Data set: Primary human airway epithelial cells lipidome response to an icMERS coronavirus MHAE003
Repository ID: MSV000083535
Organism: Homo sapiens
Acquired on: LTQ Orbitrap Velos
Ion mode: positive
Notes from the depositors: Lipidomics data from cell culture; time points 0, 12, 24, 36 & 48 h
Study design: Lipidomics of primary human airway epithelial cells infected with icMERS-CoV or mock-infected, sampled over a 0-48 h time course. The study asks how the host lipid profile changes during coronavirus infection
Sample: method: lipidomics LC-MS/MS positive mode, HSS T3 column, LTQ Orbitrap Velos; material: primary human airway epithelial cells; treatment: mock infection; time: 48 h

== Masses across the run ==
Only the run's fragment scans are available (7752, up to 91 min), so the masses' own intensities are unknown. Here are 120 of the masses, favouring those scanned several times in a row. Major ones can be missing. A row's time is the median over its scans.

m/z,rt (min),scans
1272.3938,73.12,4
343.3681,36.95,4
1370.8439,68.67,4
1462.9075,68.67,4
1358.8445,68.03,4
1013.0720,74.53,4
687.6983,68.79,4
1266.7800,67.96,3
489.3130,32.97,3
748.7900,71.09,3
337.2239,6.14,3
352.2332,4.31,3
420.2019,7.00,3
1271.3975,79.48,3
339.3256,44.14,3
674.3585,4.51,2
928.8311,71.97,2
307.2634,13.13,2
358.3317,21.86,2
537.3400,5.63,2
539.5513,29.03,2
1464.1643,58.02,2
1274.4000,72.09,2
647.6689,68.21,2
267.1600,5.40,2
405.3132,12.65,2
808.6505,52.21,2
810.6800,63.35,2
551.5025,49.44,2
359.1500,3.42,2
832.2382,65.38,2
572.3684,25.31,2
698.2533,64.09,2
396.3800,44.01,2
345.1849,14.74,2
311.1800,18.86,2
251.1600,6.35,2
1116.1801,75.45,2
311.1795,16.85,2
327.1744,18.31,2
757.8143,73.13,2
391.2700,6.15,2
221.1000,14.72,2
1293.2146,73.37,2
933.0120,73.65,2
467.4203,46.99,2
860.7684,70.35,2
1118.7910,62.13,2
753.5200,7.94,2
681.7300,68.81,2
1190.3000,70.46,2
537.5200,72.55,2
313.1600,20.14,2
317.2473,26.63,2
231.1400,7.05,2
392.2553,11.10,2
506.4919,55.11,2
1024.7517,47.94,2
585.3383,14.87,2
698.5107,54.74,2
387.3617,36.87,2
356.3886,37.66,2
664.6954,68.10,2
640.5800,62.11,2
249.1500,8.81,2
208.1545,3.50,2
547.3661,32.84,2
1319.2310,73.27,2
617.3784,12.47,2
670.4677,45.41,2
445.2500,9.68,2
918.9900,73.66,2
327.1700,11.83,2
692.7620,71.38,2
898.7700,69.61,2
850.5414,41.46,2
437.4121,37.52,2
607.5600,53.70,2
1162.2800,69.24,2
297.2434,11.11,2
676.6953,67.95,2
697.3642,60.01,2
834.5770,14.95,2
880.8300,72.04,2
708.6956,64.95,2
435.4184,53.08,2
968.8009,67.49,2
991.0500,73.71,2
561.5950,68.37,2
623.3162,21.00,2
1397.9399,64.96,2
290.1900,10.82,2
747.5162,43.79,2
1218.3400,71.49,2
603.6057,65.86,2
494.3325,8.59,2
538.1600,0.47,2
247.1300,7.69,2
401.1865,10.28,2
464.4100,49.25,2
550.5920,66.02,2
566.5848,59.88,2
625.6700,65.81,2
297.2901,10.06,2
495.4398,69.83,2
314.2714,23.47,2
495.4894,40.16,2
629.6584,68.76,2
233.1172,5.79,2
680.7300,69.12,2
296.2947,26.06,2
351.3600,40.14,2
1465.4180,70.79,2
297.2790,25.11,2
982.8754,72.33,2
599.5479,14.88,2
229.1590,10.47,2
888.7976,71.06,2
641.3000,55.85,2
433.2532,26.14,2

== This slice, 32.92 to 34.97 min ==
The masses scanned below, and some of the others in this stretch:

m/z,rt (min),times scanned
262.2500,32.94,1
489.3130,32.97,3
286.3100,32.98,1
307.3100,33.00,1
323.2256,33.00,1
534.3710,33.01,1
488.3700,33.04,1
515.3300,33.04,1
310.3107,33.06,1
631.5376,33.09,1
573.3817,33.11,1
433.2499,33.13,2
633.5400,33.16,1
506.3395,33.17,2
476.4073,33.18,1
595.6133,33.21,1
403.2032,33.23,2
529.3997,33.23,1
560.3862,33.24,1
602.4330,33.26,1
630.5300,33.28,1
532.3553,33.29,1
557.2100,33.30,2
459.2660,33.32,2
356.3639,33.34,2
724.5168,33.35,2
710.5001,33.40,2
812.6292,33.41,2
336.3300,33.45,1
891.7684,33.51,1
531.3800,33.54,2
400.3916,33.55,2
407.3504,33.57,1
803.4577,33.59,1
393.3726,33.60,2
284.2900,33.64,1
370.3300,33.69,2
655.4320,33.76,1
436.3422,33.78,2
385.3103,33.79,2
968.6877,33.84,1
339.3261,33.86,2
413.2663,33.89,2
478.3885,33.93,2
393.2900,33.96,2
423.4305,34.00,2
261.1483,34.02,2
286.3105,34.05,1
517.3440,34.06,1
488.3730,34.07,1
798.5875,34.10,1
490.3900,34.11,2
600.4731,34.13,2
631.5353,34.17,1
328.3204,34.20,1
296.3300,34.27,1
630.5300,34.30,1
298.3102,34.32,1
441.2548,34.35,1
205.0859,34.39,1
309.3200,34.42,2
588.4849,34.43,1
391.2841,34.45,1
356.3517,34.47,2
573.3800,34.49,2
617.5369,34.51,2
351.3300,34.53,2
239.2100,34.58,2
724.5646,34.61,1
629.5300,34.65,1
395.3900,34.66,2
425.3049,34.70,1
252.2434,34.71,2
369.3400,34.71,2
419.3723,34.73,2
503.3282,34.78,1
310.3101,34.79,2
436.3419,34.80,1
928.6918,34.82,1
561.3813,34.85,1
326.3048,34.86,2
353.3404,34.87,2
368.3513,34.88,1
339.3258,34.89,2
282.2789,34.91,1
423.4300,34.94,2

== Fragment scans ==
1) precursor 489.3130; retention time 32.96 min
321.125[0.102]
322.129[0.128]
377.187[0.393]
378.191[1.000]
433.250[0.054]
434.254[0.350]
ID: Composition C29H46O4P+; not identified further. This scan alone may not settle the call. Some main peaks are unassigned, so the spectrum may be mixed.

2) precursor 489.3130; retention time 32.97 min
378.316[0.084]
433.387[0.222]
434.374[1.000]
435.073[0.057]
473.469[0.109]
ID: Composition C29H46O4P+; not identified further. This scan alone may not settle the call. Some main peaks are unassigned, so the spectrum may be mixed.

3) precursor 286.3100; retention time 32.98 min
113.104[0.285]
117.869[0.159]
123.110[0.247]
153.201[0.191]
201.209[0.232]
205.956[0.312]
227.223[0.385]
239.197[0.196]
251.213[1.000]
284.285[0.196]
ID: Tentative composition C18H40NO+. Some main peaks are unassigned, so the spectrum may be mixed.

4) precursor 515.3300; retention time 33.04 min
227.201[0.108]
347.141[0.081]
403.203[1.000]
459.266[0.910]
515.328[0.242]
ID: Ion C31H48O4P+, likely [M+H]+ of C31H47O4P; structure open.
Assigned peaks:
  515.328 C31H48O4P+ precursor
  459.266 C27H40O4P+ (C4H8 lost)
  403.203 C23H32O4P+ (C8H16 lost)
  347.141 C19H24O4P+ (C12H24 lost)

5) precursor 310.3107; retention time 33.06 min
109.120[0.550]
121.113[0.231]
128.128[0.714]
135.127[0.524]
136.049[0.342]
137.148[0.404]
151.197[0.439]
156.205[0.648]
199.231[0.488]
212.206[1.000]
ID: Tentative composition C20H40NO+. Some main peaks are unassigned, so the spectrum may be mixed.

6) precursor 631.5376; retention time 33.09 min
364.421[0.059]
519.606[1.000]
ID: Likely inorganic or metal-containing ion. This scan alone may not settle the call.

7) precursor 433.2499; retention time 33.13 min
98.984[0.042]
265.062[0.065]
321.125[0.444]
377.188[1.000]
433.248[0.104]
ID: Ion C25H38O4P+, likely [M+H]+ of C25H37O4P; structure open.
Assigned peaks:
  433.248 C25H38O4P+ precursor
  377.188 C21H30O4P+ (C4H8 lost)
  321.125 C17H22O4P+ (C8H16 lost)
  265.062 C13H14O4P+ (C12H24 lost)
  98.984 H4O4P+

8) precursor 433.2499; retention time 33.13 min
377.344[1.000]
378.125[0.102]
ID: Tentative composition C25H38O4P+. This scan alone may not settle the call. Some main peaks are unassigned, so the spectrum may be mixed.

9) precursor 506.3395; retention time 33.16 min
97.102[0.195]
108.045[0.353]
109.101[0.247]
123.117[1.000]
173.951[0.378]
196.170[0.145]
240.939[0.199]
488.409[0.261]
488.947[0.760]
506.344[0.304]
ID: Small ions: 123.117 C9H15+, 109.101 C8H13+, 108.045 C6H6NO+, 97.102 C7H13+. Formula: undetermined. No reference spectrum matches.

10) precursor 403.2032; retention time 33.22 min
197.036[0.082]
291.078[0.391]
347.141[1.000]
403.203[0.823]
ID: Tentative composition C23H32O4P+.
Assigned peaks:
  403.203 C23H32O4P+ precursor
  347.141 C19H24O4P+ (C4H8 lost)
  291.078 C15H16O4P+ (C8H16 lost)
  197.036 C9H10O3P+
Structure candidates for C23H31O4P [M+H]+, most likely first:
  Cc1cc2c(c(C(C)(C)C)c1)OP(=O)(O)Oc1c(cc(C)cc1C(C)(C)C)C2: 0.16
  other: 0.84

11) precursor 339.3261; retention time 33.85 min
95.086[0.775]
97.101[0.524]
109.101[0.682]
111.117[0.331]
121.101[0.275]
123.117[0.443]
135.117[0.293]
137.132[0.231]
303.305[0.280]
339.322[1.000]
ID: [M+H]+ of C22H42O2. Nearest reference: FA 22:1; the fit is partial. (fatty acid).
Assigned peaks:
  339.322 C22H43O2+ precursor
  303.305 C22H39+ (2 H2O lost)
  137.132 C10H17+
  135.117 C10H15+
  123.117 C9H15+
  121.101 C9H13+
  111.117 C8H15+
  109.101 C8H13+
  97.101 C7H13+
  95.086 C7H11+

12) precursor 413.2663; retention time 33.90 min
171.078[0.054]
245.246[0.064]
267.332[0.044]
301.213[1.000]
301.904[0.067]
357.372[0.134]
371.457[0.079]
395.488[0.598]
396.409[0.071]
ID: Tentative composition C24H38NaO4+.
Assigned peaks:
  301.213 C18H30NaO2+ (C6H8O2 lost)
  245.246 C15H33O2+ (C9H5NaO2 lost)
  171.078 C10H12NaO+

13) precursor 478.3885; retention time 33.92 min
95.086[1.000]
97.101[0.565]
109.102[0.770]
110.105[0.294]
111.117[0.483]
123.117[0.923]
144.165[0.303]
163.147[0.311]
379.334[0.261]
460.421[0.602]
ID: Tentative composition C29H52NO4+.
Assigned peaks:
  379.334 C28H43+
  163.147 C12H19+
  123.117 C9H15+
  111.117 C8H15+
  109.102 C8H13+
  97.101 C7H13+
  95.086 C7H11+

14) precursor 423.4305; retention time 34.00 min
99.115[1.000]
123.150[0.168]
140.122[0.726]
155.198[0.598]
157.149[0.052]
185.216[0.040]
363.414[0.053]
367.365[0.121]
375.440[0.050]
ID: Tentative composition C27H55N2O+. This scan alone may not settle the call. Some main peaks are unassigned, so the spectrum may be mixed.

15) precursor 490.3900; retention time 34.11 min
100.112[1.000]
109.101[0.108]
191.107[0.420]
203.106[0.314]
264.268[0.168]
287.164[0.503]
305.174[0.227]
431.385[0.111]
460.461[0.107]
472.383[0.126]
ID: Formula candidates: C30H52NO4+ 0.91. If right, neutral C30H51NO4, [M+H]+. Under C30H52NO4+: assigned ions: 305.174 C18H25O4+, 264.268 C18H34N+, 203.106 C13H15O2+, 191.107 C12H15O2+, 109.101 C8H13+, 100.112 C6H14N+. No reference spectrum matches.

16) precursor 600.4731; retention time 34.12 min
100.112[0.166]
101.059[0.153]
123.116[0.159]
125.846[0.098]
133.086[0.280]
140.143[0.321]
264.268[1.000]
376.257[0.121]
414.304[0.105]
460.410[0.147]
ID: A weak lead: CerP 34:1;O2, C34H68NO6P, [M+H-H2O]+.
Assigned peaks:
  264.268 C18H34N+
  140.143 C9H18N+
  123.116 C9H15+
  101.059 C5H9O2+
  100.112 C6H14N+

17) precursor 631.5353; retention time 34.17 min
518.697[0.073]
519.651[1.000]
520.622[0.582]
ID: Likely inorganic or metal-containing ion. This scan alone may not settle the call.

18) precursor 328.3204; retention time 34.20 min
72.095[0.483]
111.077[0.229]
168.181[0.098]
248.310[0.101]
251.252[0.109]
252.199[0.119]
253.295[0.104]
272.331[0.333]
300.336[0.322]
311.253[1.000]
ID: Composition C20H42NO2+; not identified further. Some main peaks are unassigned, so the spectrum may be mixed.

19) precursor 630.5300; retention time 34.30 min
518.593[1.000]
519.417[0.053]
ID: Likely inorganic or metal-containing ion.

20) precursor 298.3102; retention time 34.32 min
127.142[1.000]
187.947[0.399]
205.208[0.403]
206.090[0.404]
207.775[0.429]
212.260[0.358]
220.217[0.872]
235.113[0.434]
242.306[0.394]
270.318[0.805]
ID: Tentative composition C19H40NO+. This scan alone may not settle the call. Some main peaks are unassigned, so the spectrum may be mixed.

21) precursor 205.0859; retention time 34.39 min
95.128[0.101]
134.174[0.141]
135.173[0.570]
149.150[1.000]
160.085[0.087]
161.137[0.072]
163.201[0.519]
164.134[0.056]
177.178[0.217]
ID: Tentative composition C12H13O3+. This scan alone may not settle the call. Some main peaks are unassigned, so the spectrum may be mixed.

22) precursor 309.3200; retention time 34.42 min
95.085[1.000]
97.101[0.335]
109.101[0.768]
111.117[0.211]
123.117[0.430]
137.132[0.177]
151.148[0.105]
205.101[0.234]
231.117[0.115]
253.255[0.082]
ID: Small ions: 109.101 C8H13+, 97.101 C7H13+, 95.085 C7H11+. Formula: undetermined. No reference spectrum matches.

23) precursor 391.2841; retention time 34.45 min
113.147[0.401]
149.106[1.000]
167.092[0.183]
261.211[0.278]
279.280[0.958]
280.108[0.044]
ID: Tentative composition C24H39O4+. This scan alone may not settle the call. Some main peaks are unassigned, so the spectrum may be mixed.

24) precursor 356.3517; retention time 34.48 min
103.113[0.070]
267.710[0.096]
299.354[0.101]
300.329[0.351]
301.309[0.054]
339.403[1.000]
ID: Composition C22H46NO2+; not identified further. Some main peaks are unassigned, so the spectrum may be mixed.

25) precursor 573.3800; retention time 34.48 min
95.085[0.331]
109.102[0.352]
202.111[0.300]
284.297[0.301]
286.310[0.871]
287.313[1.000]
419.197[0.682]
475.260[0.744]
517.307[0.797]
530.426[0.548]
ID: Small ions: 109.102 C8H13+, 95.085 C7H11+. Formula: undetermined. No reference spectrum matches.

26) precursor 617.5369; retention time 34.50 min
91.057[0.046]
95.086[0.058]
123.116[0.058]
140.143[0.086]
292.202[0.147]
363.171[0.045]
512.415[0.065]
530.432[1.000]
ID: Small ions: 140.143 C9H18N+, 123.116 C9H15+, 95.086 C7H11+. Formula: undetermined. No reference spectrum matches.

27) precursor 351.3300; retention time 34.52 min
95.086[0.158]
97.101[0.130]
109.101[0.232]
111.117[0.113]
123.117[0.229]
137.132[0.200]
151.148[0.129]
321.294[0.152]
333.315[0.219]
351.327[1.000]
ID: Small ions: 151.148 C11H19+, 137.132 C10H17+, 123.117 C9H15+, 111.117 C8H15+, 109.101 C8H13+, 97.101 C7H13+, 95.086 C7H11+. Formula: undetermined. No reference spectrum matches.

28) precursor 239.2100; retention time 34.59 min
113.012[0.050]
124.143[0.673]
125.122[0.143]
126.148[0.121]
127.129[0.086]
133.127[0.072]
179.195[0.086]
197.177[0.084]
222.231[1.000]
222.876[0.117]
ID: Composition C14H27N2O+; not identified further. This scan alone may not settle the call. Some main peaks are unassigned, so the spectrum may be mixed.

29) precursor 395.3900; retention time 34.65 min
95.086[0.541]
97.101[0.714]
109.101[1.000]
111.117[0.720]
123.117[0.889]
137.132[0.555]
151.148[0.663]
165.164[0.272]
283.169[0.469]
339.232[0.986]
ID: Ion C26H51O2+, likely [M+H]+ of C26H50O2; structure open.
Assigned peaks:
  165.164 C12H21+
  151.148 C11H19+
  137.132 C10H17+
  123.117 C9H15+
  111.117 C8H15+
  109.101 C8H13+
  97.101 C7H13+
  95.086 C7H11+

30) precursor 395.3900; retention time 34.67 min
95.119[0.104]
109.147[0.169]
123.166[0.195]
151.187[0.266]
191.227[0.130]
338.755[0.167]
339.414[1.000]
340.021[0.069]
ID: Composition C26H51O2+; not identified further. This scan alone may not settle the call. Some main peaks are unassigned, so the spectrum may be mixed.

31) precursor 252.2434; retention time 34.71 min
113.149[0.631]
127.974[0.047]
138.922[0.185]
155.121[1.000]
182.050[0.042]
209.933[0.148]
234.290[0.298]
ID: Composition C15H30N3+; not identified further. This scan alone may not settle the call. Some main peaks are unassigned, so the spectrum may be mixed.

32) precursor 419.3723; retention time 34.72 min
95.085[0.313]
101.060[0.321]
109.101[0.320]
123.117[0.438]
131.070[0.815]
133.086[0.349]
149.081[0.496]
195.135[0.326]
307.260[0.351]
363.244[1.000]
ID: Ion C24H51O5+, likely [M+H]+ of C24H50O5; structure open.
Assigned peaks:
  149.081 C6H13O4+
  131.070 C6H11O3+
  123.117 C9H15+
  109.101 C8H13+
  101.060 C5H9O2+
  95.085 C7H11+
Structure candidates for C24H50O5 [M+H]+, most likely first:
  CC(C)CCCCCCCCCCCCCCCOCC(O)COCC(O)CO: 0.19
  3-(2-hydroxy-3-octadecoxypropoxy)propane-1,2-diol, CCCCCCCCCCCCCCCCCCOCC(O)COCC(O)CO: 0.09
  other: 0.72

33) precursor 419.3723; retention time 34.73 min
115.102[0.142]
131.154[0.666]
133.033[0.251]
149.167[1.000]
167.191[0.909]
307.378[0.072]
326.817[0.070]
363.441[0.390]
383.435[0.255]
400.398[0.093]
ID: Tentative composition C24H51O5+. This scan alone may not settle the call. Some main peaks are unassigned, so the spectrum may be mixed.

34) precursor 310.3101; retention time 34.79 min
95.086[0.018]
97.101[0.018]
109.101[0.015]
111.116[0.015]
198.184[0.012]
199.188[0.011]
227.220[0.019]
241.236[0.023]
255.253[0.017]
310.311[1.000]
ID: Ion C20H40NO+, likely [M+H]+ of C20H39NO; structure open.
Assigned peaks:
  310.311 C20H40NO+ precursor
  198.184 C12H24NO+ (C8H16 lost)
  111.116 C8H15+ (C12H25NO lost)
  109.101 C8H13+
  97.101 C7H13+
  95.086 C7H11+

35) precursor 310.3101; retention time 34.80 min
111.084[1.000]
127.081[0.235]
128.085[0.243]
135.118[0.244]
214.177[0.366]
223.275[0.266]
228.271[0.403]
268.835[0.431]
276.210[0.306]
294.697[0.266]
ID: Tentative composition C20H40NO+. This scan alone may not settle the call. Some main peaks are unassigned, so the spectrum may be mixed.

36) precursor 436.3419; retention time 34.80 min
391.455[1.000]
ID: Tentative composition C26H46NO4+. Some main peaks are unassigned, so the spectrum may be mixed.

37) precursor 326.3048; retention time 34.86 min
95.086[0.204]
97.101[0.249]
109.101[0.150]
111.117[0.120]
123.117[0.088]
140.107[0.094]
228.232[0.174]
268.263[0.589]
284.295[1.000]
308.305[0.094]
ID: Ion C20H40NO2+, likely [M+H]+ of C20H39NO2; structure open.
Assigned peaks:
  284.295 C18H38NO+ (C2H2O lost)
  268.263 C17H34NO+ (C3H6O lost)
  228.232 C14H30NO+ (C6H10O lost)
  140.107 C8H14NO+ (C12H26O lost)
  123.117 C9H15+
  111.117 C8H15+
  109.101 C8H13+
  97.101 C7H13+
  95.086 C7H11+

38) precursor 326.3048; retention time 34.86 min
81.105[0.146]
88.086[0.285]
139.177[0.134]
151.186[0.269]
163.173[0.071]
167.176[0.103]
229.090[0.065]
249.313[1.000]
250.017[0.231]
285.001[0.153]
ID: Composition C20H40NO2+; not identified further. Some main peaks are unassigned, so the spectrum may be mixed.

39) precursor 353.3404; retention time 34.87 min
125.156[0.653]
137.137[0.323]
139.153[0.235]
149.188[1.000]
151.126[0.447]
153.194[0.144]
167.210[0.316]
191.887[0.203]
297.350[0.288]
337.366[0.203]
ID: Composition C23H45O2+; not identified further. This scan alone may not settle the call. Some main peaks are unassigned, so the spectrum may be mixed.

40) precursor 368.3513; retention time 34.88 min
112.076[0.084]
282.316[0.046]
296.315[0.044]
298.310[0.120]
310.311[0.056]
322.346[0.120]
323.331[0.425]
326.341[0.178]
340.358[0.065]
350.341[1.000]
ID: Tentative composition C23H46NO2+. This scan alone may not settle the call.
Assigned peaks:
  350.341 C23H44NO+ (H2O lost)
  340.358 C22H46NO+ (CO lost)
  326.341 C21H44NO+ (C2H2O lost)
  323.331 C22H43O+ (CH3NO lost)
  322.346 C22H44N+ (CH2O2 lost)
  310.311 C20H40NO+ (C3H6O lost)
  298.310 C19H40NO+ (C4H6O lost)
  282.316 C19H40N+ (C4H6O2 lost)

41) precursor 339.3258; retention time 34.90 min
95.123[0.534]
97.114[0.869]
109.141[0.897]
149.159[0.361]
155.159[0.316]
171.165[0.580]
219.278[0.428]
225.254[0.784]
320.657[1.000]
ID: Tentative composition C22H43O2+. Some main peaks are unassigned, so the spectrum may be mixed.

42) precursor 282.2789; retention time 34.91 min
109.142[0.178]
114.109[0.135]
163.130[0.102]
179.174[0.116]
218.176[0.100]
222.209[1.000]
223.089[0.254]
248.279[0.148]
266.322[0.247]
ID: Composition C18H36NO+; not identified further. Some main peaks are unassigned, so the spectrum may be mixed.

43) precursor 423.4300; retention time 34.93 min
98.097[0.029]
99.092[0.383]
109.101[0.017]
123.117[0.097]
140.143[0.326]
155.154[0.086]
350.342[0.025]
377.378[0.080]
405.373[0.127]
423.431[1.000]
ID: Tentatively N-(2,2,6,6-tetramethylpiperidin-4-yl)octadecanamide, CCCCCCCCCCCCCCCCCC(=O)NC1CC(C)(C)NC(C)(C)C1 or a related isomer (C27H54N2O, [M+H]+).
Assigned peaks:
  423.431 C27H55N2O+ precursor
  377.378 C26H49O+ (CH6N2 lost)
  350.342 C23H44NO+ (C4H11N lost)
  155.154 C9H19N2+
  140.143 C9H18N+
  123.117 C9H15+
  109.101 C8H13+
  99.092 C5H11N2+
  98.097 C6H12N+

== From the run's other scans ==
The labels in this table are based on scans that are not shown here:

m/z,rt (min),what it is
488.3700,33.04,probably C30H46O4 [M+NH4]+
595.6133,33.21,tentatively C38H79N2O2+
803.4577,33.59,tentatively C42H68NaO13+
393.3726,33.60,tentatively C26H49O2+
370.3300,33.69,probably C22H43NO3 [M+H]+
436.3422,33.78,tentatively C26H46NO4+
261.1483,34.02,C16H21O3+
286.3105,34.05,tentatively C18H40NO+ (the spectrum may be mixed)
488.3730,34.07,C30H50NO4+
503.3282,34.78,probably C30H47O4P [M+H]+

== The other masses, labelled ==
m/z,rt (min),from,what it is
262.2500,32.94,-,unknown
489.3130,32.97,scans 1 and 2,probably C29H46O4P+ (the spectrum may be mixed)
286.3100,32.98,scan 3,tentatively C18H40NO+ (the spectrum may be mixed)
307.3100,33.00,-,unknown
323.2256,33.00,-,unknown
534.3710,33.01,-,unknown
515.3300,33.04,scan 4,probably C31H47O4P [M+H]+
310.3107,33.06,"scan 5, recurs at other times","tentatively C20H40NO+ (the spectrum may be mixed) (perhaps background, or a peak's tail)"
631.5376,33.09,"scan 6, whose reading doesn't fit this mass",unknown
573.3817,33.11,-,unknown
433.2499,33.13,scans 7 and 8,probably C25H37O4P [M+H]+
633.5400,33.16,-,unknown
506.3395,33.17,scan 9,unknown
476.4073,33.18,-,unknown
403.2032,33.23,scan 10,tentatively C23H32O4P+
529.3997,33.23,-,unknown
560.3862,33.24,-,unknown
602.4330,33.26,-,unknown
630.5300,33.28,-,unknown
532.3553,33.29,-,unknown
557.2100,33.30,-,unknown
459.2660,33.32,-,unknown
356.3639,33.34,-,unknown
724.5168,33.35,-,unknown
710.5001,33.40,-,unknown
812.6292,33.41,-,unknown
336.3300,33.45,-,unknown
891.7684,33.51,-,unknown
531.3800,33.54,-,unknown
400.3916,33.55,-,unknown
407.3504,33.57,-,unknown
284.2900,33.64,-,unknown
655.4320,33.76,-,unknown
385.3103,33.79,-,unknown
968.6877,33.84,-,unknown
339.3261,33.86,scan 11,"tentatively FA 22:1 or an isomer, C22H42O2 [M+H]+"
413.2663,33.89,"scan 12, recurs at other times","tentatively C24H38NaO4+ (perhaps background, or a peak's tail)"
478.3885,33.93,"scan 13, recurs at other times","tentatively C29H52NO4+ (perhaps background, or a peak's tail)"
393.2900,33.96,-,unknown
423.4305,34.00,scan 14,tentatively C27H55N2O+ (the spectrum may be mixed)
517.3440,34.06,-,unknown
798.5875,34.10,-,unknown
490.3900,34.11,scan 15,unknown
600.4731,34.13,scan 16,"tentatively CerP 34:1;O2, C34H68NO6P [M+H-H2O]+"
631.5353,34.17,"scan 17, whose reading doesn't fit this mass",unknown
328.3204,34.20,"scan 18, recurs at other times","probably C20H42NO2+ (the spectrum may be mixed) (perhaps background, or a peak's tail)"
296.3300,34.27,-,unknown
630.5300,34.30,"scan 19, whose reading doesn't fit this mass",unknown
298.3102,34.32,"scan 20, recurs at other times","tentatively C19H40NO+ (the spectrum may be mixed) (perhaps background, or a peak's tail)"
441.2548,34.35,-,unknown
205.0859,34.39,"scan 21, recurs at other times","tentatively C12H13O3+ (the spectrum may be mixed) (perhaps background, or a peak's tail)"
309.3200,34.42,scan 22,unknown
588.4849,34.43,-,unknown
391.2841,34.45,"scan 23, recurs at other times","tentatively C24H39O4+ (the spectrum may be mixed) (perhaps background, or a peak's tail)"
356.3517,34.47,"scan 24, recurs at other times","probably C22H46NO2+ (the spectrum may be mixed) (perhaps background, or a peak's tail)"
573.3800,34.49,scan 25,unknown
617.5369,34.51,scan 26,unknown
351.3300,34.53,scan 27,unknown
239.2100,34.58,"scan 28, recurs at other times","probably C14H27N2O+ (the spectrum may be mixed) (perhaps background, or a peak's tail)"
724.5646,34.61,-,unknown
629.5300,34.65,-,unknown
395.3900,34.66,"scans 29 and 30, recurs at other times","probably C26H50O2 [M+H]+ (perhaps background, or a peak's tail)"
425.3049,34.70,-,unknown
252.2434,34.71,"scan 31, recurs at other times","probably C15H30N3+ (the spectrum may be mixed) (perhaps background, or a peak's tail)"
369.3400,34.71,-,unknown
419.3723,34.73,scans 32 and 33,probably C24H50O5 [M+H]+
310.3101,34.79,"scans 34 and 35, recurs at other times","probably C20H39NO [M+H]+ (perhaps background, or a peak's tail)"
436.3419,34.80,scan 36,tentatively C26H46NO4+ (the spectrum may be mixed)
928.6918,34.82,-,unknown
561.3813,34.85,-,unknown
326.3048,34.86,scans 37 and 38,probably C20H39NO2 [M+H]+
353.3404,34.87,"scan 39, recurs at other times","probably C23H45O2+ (the spectrum may be mixed) (perhaps background, or a peak's tail)"
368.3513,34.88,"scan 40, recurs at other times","tentatively C23H46NO2+ (perhaps background, or a peak's tail)"
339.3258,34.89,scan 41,tentatively C22H43O2+ (the spectrum may be mixed)
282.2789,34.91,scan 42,probably C18H36NO+ (the spectrum may be mixed)
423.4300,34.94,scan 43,"tentatively N-(2,2,6,6-tetramethylpiperidin-4-yl)octadecanamide or an isomer, C27H54N2O [M+H]+, usually a lab contaminant"